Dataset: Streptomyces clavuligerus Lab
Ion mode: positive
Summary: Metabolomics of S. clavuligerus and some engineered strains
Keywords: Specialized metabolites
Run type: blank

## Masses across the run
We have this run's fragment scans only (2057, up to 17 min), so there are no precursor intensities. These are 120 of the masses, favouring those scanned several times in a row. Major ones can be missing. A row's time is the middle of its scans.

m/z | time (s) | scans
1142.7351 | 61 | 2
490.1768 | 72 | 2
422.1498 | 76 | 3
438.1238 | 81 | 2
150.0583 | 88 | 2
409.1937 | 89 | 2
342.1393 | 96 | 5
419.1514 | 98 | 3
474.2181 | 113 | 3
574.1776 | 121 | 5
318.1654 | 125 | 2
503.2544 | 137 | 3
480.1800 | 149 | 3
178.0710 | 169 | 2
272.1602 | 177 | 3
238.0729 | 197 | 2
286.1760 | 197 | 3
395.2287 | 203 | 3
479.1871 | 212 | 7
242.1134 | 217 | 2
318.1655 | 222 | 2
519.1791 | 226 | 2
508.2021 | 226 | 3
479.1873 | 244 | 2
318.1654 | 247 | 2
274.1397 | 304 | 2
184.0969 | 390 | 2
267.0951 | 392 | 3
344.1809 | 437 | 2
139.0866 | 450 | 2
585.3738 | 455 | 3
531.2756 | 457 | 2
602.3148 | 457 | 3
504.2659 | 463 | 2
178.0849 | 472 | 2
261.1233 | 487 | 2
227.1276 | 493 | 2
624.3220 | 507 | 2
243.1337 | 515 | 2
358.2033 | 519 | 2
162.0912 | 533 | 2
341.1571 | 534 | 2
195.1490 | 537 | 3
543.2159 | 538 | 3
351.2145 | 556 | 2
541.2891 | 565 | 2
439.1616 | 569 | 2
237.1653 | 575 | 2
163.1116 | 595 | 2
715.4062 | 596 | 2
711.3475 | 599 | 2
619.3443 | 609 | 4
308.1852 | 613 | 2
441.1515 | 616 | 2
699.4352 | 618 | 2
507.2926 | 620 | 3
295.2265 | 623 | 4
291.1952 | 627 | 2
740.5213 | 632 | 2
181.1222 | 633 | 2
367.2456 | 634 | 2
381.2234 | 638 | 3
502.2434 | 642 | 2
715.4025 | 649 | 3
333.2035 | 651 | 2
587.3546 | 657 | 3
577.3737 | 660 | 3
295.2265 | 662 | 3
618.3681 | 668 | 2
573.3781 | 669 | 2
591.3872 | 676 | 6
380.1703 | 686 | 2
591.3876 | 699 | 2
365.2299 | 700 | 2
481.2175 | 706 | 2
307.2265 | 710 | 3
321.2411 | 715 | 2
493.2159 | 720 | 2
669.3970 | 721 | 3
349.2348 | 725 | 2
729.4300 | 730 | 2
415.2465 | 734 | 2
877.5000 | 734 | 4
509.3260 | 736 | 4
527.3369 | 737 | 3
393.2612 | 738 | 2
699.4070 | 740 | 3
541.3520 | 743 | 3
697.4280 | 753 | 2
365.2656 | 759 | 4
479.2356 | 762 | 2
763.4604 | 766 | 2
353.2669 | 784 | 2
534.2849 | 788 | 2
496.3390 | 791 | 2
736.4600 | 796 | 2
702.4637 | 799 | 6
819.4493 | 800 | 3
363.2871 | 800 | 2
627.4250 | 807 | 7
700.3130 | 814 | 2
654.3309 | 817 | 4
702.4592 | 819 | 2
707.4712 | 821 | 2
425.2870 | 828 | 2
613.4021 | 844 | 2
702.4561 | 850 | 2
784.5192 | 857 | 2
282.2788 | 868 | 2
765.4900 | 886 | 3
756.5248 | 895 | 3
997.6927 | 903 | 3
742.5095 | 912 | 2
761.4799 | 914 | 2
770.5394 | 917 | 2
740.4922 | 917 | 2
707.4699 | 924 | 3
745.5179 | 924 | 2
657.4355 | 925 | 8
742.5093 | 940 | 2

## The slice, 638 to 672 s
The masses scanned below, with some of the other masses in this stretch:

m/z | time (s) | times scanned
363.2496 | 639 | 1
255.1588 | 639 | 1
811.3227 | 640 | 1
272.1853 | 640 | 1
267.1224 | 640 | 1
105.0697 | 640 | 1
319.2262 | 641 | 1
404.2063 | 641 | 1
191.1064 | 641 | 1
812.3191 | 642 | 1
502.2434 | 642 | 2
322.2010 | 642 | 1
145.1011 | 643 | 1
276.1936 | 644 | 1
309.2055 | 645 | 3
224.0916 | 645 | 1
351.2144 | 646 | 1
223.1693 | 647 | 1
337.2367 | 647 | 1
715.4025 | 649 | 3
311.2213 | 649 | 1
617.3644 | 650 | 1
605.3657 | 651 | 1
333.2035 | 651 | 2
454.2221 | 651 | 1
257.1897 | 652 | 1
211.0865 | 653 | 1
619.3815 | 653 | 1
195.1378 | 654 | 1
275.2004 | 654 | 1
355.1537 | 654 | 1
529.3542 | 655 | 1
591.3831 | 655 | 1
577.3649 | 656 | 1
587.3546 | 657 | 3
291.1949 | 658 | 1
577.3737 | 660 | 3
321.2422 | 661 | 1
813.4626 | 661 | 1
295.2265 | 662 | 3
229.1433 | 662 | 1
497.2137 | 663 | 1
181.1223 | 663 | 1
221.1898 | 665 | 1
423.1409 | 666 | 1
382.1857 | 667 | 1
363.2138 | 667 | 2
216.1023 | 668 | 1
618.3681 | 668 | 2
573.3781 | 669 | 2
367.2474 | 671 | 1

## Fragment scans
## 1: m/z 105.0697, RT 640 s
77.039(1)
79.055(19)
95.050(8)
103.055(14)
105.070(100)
Composition C8H9+; not identified further. May be an in-source fragment.

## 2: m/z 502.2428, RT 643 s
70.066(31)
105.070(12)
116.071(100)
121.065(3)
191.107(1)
Fragments with one fitting formula: 116.071 C5H10NO2+, 105.070 C8H9+, 70.066 C4H8N+. Possible markers: 70.066 (proline immonium). Tentative formulas, best first: C27H36NO8+, score 0.67. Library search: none.

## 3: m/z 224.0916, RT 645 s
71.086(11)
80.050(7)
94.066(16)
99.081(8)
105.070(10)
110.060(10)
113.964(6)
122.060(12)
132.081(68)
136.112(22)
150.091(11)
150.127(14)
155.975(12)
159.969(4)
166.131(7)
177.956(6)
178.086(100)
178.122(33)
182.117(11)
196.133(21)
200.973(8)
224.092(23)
Composition C11H14NO4+; not identified further.
Annotated peaks:
  m/z 224.092 C11H14NO4+ precursor
  m/z 178.086 C10H12NO2+ (loss of CH2O2)
  m/z 150.091 C9H12NO+ (loss of C2H2O3)
  m/z 136.112 C9H14N+ (loss of C2O4)
  m/z 132.081 C9H10N+ (loss of C2H4O4)
  m/z 122.060 C7H8NO+
  m/z 110.060 C6H8NO+
  m/z 105.070 C8H9+
  m/z 99.081 C6H11O+
  m/z 94.066 C6H8N+
  m/z 80.050 C5H6N+
  m/z 71.086 C5H11+

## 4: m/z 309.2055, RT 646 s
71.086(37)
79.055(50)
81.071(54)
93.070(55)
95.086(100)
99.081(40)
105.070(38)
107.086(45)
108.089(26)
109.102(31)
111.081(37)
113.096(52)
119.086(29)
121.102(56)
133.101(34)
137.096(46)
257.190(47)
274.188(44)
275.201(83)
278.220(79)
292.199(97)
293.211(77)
Composition C18H29O4+; not identified further.
Annotated peaks:
  m/z 137.096 C9H13O+
  m/z 133.101 C10H13+
  m/z 121.102 C9H13+
  m/z 119.086 C9H11+
  m/z 113.096 C7H13O+
  m/z 111.081 C7H11O+
  m/z 109.102 C8H13+
  m/z 107.086 C8H11+
  m/z 105.070 C8H9+
  m/z 99.081 C6H11O+
  m/z 95.086 C7H11+
  m/z 93.070 C7H9+
  m/z 81.071 C6H9+
  m/z 79.055 C6H7+
  m/z 71.086 C5H11+

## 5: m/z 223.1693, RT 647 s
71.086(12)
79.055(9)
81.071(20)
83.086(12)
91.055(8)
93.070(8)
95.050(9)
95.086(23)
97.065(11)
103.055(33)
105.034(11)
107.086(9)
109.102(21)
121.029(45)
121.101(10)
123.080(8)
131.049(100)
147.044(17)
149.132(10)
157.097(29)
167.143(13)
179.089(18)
Best ion formula, uncertain: C14H23O2+.

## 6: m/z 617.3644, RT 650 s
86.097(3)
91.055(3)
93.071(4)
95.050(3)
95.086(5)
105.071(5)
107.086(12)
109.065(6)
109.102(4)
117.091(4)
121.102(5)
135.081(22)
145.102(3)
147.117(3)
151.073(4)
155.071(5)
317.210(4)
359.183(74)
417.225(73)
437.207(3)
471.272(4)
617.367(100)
Best ion formula, uncertain: C33H54NaO9+.
Annotated peaks:
  m/z 617.367 C33H54NaO9+ precursor
  m/z 471.272 C26H40NaO6+
  m/z 417.225 C22H34NaO6+
  m/z 359.183 C19H28NaO5+
  m/z 317.210 C18H30NaO3+
  m/z 155.071 C8H11O3+
  m/z 151.073 C7H12NaO2+
  m/z 147.117 C11H15+
  m/z 145.102 C11H13+
  m/z 135.081 C9H11O+
  m/z 121.102 C9H13+
  m/z 117.091 C6H13O2+
  m/z 109.102 C8H13+
  m/z 109.065 C7H9O+
  m/z 107.086 C8H11+
  m/z 105.071 C8H9+
  m/z 95.086 C7H11+
  m/z 93.071 C7H9+
  m/z 91.055 C7H7+

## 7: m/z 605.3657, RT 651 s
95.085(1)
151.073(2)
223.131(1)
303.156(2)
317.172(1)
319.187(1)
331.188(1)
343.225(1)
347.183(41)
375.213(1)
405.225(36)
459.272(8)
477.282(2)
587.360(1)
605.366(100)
Tentative formulas, best first: C32H54NaO9+, score 0.55. Top candidate: [M+Na]+ of C32H54O9. Assuming C32H54NaO9+: assigned ions: 477.282 C25H42NaO7+, 459.272 C25H40NaO6+, 405.225 C21H34NaO6+, 347.183 C18H28NaO5+, 303.156 C16H24NaO4+, 151.073 C7H12NaO2+. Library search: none.

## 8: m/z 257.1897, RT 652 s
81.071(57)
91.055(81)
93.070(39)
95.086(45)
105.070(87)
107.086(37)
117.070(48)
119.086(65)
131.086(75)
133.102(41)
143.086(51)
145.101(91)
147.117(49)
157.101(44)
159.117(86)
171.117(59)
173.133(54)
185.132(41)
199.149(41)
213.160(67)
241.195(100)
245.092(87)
Fragments with one fitting formula: 173.133 C13H17+, 171.117 C13H15+, 159.117 C12H15+, 157.101 C12H13+, 147.117 C11H15+, 145.101 C11H13+, 143.086 C11H11+, 133.102 C10H13+, 131.086 C10H11+, 119.086 C9H11+, 117.070 C9H9+, 107.086 C8H11+, 105.070 C8H9+, 95.086 C7H11+, 93.070 C7H9+, 91.055 C7H7+, 81.071 C6H9+. Possible markers: 91.055 (benzyl or tropylium). No formula scored well. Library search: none.

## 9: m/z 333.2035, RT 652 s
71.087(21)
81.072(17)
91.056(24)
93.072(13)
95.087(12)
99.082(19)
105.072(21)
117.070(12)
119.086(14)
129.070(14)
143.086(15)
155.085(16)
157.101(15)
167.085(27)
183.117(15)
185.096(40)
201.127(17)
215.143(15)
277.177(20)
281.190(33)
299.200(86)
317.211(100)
Composition C18H30NaO4+; not identified further. This ion alone may not settle the call.

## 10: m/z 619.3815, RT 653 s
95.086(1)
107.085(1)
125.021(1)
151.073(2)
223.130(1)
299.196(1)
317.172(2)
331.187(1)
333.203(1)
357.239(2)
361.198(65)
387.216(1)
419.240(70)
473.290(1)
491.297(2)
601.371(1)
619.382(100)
Best ion formula, uncertain: C33H56NaO9+.
Annotated peaks:
  m/z 619.382 C33H56NaO9+ precursor
  m/z 419.240 C22H36NaO6+
  m/z 361.198 C19H30NaO5+

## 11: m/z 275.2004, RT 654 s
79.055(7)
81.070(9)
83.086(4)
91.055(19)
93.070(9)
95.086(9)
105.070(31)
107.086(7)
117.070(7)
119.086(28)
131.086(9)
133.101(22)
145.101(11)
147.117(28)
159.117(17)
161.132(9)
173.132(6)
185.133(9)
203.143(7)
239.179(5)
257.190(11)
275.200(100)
Composition C18H27O2+; not identified further. Likely class: Fatty Acyls.
Annotated peaks:
  m/z 275.200 C18H27O2+ precursor
  m/z 257.190 C18H25O+ (loss of H2O)
  m/z 239.179 C18H23+ (loss of 2 H2O)
  m/z 203.143 C14H19O+ (loss of C4H8O)
  m/z 185.133 C14H17+ (loss of C4H10O2)
  m/z 173.132 C13H17+
  m/z 161.132 C12H17+
  m/z 159.117 C12H15+
  m/z 147.117 C11H15+
  m/z 145.101 C11H13+
  m/z 133.101 C10H13+
  m/z 131.086 C10H11+
  m/z 119.086 C9H11+
  m/z 117.070 C9H9+
  m/z 107.086 C8H11+
  m/z 105.070 C8H9+
  m/z 95.086 C7H11+
  m/z 93.070 C7H9+
  m/z 91.055 C7H7+
  m/z 83.086 C6H11+
  m/z 81.070 C6H9+
  m/z 79.055 C6H7+

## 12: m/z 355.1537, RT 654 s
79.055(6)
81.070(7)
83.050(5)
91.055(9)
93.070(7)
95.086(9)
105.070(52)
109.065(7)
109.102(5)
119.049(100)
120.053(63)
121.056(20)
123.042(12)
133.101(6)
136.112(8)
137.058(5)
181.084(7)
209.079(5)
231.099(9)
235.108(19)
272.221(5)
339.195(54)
C21H23O5+; most likely C21H22O5 as [M+H]+. No structure assigned. Some main peaks are unassigned, so the spectrum may be mixed.

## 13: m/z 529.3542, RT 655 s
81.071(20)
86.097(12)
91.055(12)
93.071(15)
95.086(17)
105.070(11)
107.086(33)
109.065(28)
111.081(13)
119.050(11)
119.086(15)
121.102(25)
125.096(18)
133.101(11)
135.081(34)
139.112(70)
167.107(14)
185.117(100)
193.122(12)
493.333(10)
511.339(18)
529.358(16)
Neutral losses: 2 H2O to 493.333. Fragments with one fitting formula: 167.107 C10H15O2+, 139.112 C9H15O+, 135.081 C9H11O+, 133.101 C10H13+, 125.096 C8H13O+, 121.102 C9H13+, 119.086 C9H11+, 111.081 C7H11O+, 109.065 C7H9O+, 107.086 C8H11+, 105.070 C8H9+, 95.086 C7H11+, 93.071 C7H9+, 91.055 C7H7+, 86.097 C5H12N+, 81.071 C6H9+. No formula scored well. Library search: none.

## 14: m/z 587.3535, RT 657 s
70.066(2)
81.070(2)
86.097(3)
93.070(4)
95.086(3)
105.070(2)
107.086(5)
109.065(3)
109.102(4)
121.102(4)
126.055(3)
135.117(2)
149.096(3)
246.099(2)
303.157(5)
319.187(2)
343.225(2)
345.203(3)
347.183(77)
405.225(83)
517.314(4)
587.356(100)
Fragments with one fitting formula: 107.086 C8H11+. Tentative formulas, best first: C29H51N2O10+, score 0.40. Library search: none.

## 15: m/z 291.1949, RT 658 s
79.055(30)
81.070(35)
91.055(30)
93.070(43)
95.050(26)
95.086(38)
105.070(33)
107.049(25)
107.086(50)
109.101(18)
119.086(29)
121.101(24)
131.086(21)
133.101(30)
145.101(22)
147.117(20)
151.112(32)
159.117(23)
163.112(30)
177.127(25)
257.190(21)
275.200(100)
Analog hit: FA 18:2;O3 | [M+H-2H2O]+ | delta -2.0157 | -H2. That gives C18H27O3+. The formula is firmer than the structure.
Annotated peaks:
  m/z 163.112 C11H15O+
  m/z 159.117 C12H15+
  m/z 151.112 C10H15O+
  m/z 147.117 C11H15+
  m/z 145.101 C11H13+
  m/z 133.101 C10H13+
  m/z 131.086 C10H11+
  m/z 121.101 C9H13+
  m/z 119.086 C9H11+
  m/z 109.101 C8H13+
  m/z 107.086 C8H11+
  m/z 107.049 C7H7O+
  m/z 105.070 C8H9+
  m/z 95.086 C7H11+
  m/z 95.050 C6H7O+
  m/z 93.070 C7H9+
  m/z 91.055 C7H7+
  m/z 81.070 C6H9+
  m/z 79.055 C6H7+

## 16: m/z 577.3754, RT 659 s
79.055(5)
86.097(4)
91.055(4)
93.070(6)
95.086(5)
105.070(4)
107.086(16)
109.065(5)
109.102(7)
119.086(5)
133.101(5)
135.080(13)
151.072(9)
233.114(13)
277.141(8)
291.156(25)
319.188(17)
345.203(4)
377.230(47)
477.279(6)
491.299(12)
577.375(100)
Fragments with one fitting formula: 135.080 C9H11O+, 133.101 C10H13+, 119.086 C9H11+, 109.102 C8H13+, 109.065 C7H9O+, 107.086 C8H11+, 105.070 C8H9+, 95.086 C7H11+, 93.070 C7H9+, 91.055 C7H7+, 86.097 C5H12N+, 79.055 C6H7+. No formula scored well. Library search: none.

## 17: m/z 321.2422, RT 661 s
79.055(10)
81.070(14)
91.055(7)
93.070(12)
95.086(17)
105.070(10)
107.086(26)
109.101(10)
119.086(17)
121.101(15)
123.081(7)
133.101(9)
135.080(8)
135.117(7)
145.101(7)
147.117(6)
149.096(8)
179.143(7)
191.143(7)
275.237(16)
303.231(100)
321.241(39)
Composition C20H33O3+; not identified further.
Annotated peaks:
  m/z 321.241 C20H33O3+ precursor
  m/z 303.231 C20H31O2+ (loss of H2O)
  m/z 275.237 C19H31O+ (loss of CH2O2)
  m/z 191.143 C13H19O+
  m/z 179.143 C12H19O+
  m/z 149.096 C10H13O+
  m/z 147.117 C11H15+
  m/z 145.101 C11H13+
  m/z 135.117 C10H15+
  m/z 135.080 C9H11O+
  m/z 133.101 C10H13+
  m/z 123.081 C8H11O+
  m/z 121.101 C9H13+
  m/z 119.086 C9H11+
  m/z 109.101 C8H13+
  m/z 107.086 C8H11+
  m/z 105.070 C8H9+
  m/z 95.086 C7H11+
  m/z 93.070 C7H9+
  m/z 91.055 C7H7+
  m/z 81.070 C6H9+
  m/z 79.055 C6H7+

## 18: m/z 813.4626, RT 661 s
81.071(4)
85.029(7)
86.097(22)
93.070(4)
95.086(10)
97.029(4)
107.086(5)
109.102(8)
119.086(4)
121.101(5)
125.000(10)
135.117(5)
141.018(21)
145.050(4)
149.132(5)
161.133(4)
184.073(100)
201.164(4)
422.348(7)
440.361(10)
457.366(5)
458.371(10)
Fragments with one fitting formula: 149.132 C11H17+, 109.102 C8H13+, 107.086 C8H11+, 95.086 C7H11+, 86.097 C5H12N+, 85.029 C4H5O2+. No formula scored well. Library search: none.

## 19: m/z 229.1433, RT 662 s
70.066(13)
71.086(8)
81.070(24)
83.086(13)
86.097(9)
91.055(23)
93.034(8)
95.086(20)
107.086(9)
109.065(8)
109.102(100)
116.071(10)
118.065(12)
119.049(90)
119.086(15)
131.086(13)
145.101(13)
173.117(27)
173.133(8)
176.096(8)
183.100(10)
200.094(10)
Neutral losses: C6H10O4 to 83.086. Fragments with one fitting formula: 173.117 C9H17O3+, 118.065 C8H8N+, 109.102 C8H13+, 109.065 C7H9O+, 107.086 C8H11+, 95.086 C7H11+, 86.097 C5H12N+, 83.086 C6H11+, 81.070 C6H9+, 71.086 C5H11+, 70.066 C4H8N+. No formula scored well. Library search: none.

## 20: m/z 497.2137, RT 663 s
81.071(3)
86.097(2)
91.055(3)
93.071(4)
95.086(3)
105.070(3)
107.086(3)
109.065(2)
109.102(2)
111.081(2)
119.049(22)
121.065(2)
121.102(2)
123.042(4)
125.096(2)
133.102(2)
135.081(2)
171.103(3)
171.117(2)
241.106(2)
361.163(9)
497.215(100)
Best ion formula, uncertain: C26H34NaO8+.
Annotated peaks:
  m/z 497.215 C26H34NaO8+ precursor
  m/z 361.163 C18H26NaO6+
  m/z 241.106 C10H18NaO5+
  m/z 171.117 C13H15+
  m/z 135.081 C9H11O+
  m/z 133.102 C10H13+
  m/z 125.096 C8H13O+
  m/z 123.042 C5H8NaO2+
  m/z 121.102 C9H13+
  m/z 121.065 C8H9O+
  m/z 119.049 C8H7O+
  m/z 111.081 C7H11O+
  m/z 109.102 C8H13+
  m/z 109.065 C7H9O+
  m/z 107.086 C8H11+
  m/z 105.070 C8H9+
  m/z 95.086 C7H11+
  m/z 93.071 C7H9+
  m/z 91.055 C7H7+
  m/z 81.071 C6H9+

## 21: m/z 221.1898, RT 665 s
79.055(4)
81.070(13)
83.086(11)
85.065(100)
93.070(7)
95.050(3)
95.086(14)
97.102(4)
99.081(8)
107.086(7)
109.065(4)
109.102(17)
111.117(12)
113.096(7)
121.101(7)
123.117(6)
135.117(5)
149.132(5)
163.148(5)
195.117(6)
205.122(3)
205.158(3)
Composition C15H25O+; not identified further.
Annotated peaks:
  m/z 163.148 C12H19+ (loss of C3H6O)
  m/z 149.132 C11H17+ (loss of C4H8O)
  m/z 135.117 C10H15+ (loss of C5H10O)
  m/z 123.117 C9H15+ (loss of C6H10O)
  m/z 121.101 C9H13+
  m/z 113.096 C7H13O+
  m/z 111.117 C8H15+
  m/z 109.102 C8H13+
  m/z 107.086 C8H11+
  m/z 99.081 C6H11O+
  m/z 95.086 C7H11+
  m/z 93.070 C7H9+
  m/z 85.065 C5H9O+
  m/z 83.086 C6H11+
  m/z 81.070 C6H9+

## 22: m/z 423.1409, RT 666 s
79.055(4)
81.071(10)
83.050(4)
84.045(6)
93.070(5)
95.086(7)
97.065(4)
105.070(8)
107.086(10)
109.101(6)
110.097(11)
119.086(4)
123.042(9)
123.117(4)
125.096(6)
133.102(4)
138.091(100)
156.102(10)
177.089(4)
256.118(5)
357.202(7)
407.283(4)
Fragments with one fitting formula: 156.102 C8H14NO2+, 138.091 C8H12NO+, 125.096 C8H13O+, 110.097 C7H12N+, 109.101 C8H13+, 107.086 C8H11+, 105.070 C8H9+, 95.086 C7H11+, 84.045 C4H6NO+, 81.071 C6H9+. No formula scored well. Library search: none.

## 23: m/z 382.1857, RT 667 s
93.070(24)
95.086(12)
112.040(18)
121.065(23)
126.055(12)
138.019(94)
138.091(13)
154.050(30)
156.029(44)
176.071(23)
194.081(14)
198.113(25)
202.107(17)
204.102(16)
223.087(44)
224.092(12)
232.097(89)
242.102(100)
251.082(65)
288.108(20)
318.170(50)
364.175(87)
C19H28NO7+; most likely C19H27NO7 as [M+H]+. No structure assigned.
Annotated peaks:
  m/z 364.175 C19H26NO6+ (loss of H2O)
  m/z 318.170 C18H24NO4+ (loss of CH2O2 + H2O)
  m/z 288.108 C12H18NO7+ (loss of C7H10)
  m/z 242.102 C11H16NO5+
  m/z 232.097 C13H14NO3+
  m/z 204.102 C12H14NO2+
  m/z 202.107 C9H16NO4+
  m/z 198.113 C10H16NO3+
  m/z 194.081 C10H12NO3+
  m/z 176.071 C10H10NO2+
  m/z 156.029 C6H6NO4+
  m/z 154.050 C7H8NO3+
  m/z 138.091 C8H12NO+
  m/z 138.019 C6H4NO3+
  m/z 126.055 C6H8NO2+
  m/z 121.065 C8H9O+
  m/z 112.040 C5H6NO2+
  m/z 95.086 C7H11+
  m/z 93.070 C7H9+

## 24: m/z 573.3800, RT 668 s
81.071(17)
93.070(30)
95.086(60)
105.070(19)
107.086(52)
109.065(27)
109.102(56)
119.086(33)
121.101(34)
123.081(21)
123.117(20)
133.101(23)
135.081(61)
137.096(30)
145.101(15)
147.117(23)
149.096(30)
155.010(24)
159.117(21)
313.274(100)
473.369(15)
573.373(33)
Composition C34H53O7+; not identified further.
Annotated peaks:
  m/z 573.373 C34H53O7+ precursor
  m/z 313.274 C19H37O3+
  m/z 159.117 C12H15+
  m/z 149.096 C10H13O+
  m/z 147.117 C11H15+
  m/z 145.101 C11H13+
  m/z 137.096 C9H13O+
  m/z 135.081 C9H11O+
  m/z 133.101 C10H13+
  m/z 123.117 C9H15+
  m/z 123.081 C8H11O+
  m/z 121.101 C9H13+
  m/z 119.086 C9H11+
  m/z 109.102 C8H13+
  m/z 109.065 C7H9O+
  m/z 107.086 C8H11+
  m/z 105.070 C8H9+
  m/z 95.086 C7H11+
  m/z 93.070 C7H9+
  m/z 81.071 C6H9+

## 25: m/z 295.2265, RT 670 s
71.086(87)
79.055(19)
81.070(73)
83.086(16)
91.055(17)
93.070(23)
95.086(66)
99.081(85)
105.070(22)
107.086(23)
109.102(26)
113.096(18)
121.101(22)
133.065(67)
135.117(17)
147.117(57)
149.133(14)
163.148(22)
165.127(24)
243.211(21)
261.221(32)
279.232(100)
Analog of FA 18:2;O; mass difference -2.0157, -H2. Formula C18H30O3, [M+H]+. Likely change: two fewer hydrogens (one more ring or double bond). Treat the relationship as a lead only.
Annotated peaks:
  m/z 165.127 C11H17O+
  m/z 163.148 C12H19+
  m/z 149.133 C11H17+
  m/z 147.117 C11H15+
  m/z 135.117 C10H15+
  m/z 121.101 C9H13+
  m/z 109.102 C8H13+
  m/z 107.086 C8H11+
  m/z 105.070 C8H9+
  m/z 99.081 C6H11O+
  m/z 95.086 C7H11+
  m/z 93.070 C7H9+
  m/z 91.055 C7H7+
  m/z 83.086 C6H11+
  m/z 81.070 C6H9+
  m/z 79.055 C6H7+
  m/z 71.086 C5H11+

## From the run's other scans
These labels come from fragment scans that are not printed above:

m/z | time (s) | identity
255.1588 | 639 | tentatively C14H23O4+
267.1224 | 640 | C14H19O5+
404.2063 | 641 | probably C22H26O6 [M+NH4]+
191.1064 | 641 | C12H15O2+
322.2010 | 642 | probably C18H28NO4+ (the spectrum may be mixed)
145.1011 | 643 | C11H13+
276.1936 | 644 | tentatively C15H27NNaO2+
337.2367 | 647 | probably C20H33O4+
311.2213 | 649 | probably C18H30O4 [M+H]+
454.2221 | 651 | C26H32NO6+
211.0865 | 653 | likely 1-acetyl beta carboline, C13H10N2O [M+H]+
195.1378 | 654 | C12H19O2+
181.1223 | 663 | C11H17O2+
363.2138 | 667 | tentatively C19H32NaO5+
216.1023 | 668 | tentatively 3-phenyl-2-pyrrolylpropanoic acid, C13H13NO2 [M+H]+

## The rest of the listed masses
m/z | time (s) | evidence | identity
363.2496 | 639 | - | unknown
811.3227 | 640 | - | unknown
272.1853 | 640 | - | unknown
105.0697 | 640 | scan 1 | probably C8H9+
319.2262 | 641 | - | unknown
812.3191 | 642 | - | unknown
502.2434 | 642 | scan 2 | unknown
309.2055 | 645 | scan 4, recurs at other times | C18H29O4+ (perhaps background, or a peak's tail)
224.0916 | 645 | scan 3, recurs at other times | C11H14NO4+ (perhaps background, or a peak's tail)
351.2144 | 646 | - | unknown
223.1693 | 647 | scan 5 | tentatively C14H23O2+
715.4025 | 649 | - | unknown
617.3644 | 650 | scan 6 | tentatively C33H54NaO9+
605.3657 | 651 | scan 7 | unknown
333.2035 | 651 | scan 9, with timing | probably [M+Na]+ of the molecule that gives 311.2213 (C18H30O4)
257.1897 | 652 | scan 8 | unknown
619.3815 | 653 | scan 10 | tentatively C33H56NaO9+
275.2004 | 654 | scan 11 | C18H27O2+
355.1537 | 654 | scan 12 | probably C21H22O5 [M+H]+ (the spectrum may be mixed)
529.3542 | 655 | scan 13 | unknown
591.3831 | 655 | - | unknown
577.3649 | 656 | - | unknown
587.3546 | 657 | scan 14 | unknown
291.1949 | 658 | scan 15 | C18H27O3+
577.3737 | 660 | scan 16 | unknown
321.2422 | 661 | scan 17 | C20H33O3+
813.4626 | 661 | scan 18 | unknown
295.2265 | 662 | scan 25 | probably C18H30O3 [M+H]+
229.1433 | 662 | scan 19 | unknown
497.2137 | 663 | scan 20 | tentatively C26H34NaO8+
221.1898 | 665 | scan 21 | C15H25O+
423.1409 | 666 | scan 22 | unknown
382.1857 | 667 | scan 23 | probably C19H27NO7 [M+H]+
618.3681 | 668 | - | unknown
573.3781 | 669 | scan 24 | C34H53O7+
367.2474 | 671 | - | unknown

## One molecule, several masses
- At 649 s, 2 masses probably come from one molecule, C18H30O4: 311.2213 [M+H]+ and 333.2035 [M+Na]+.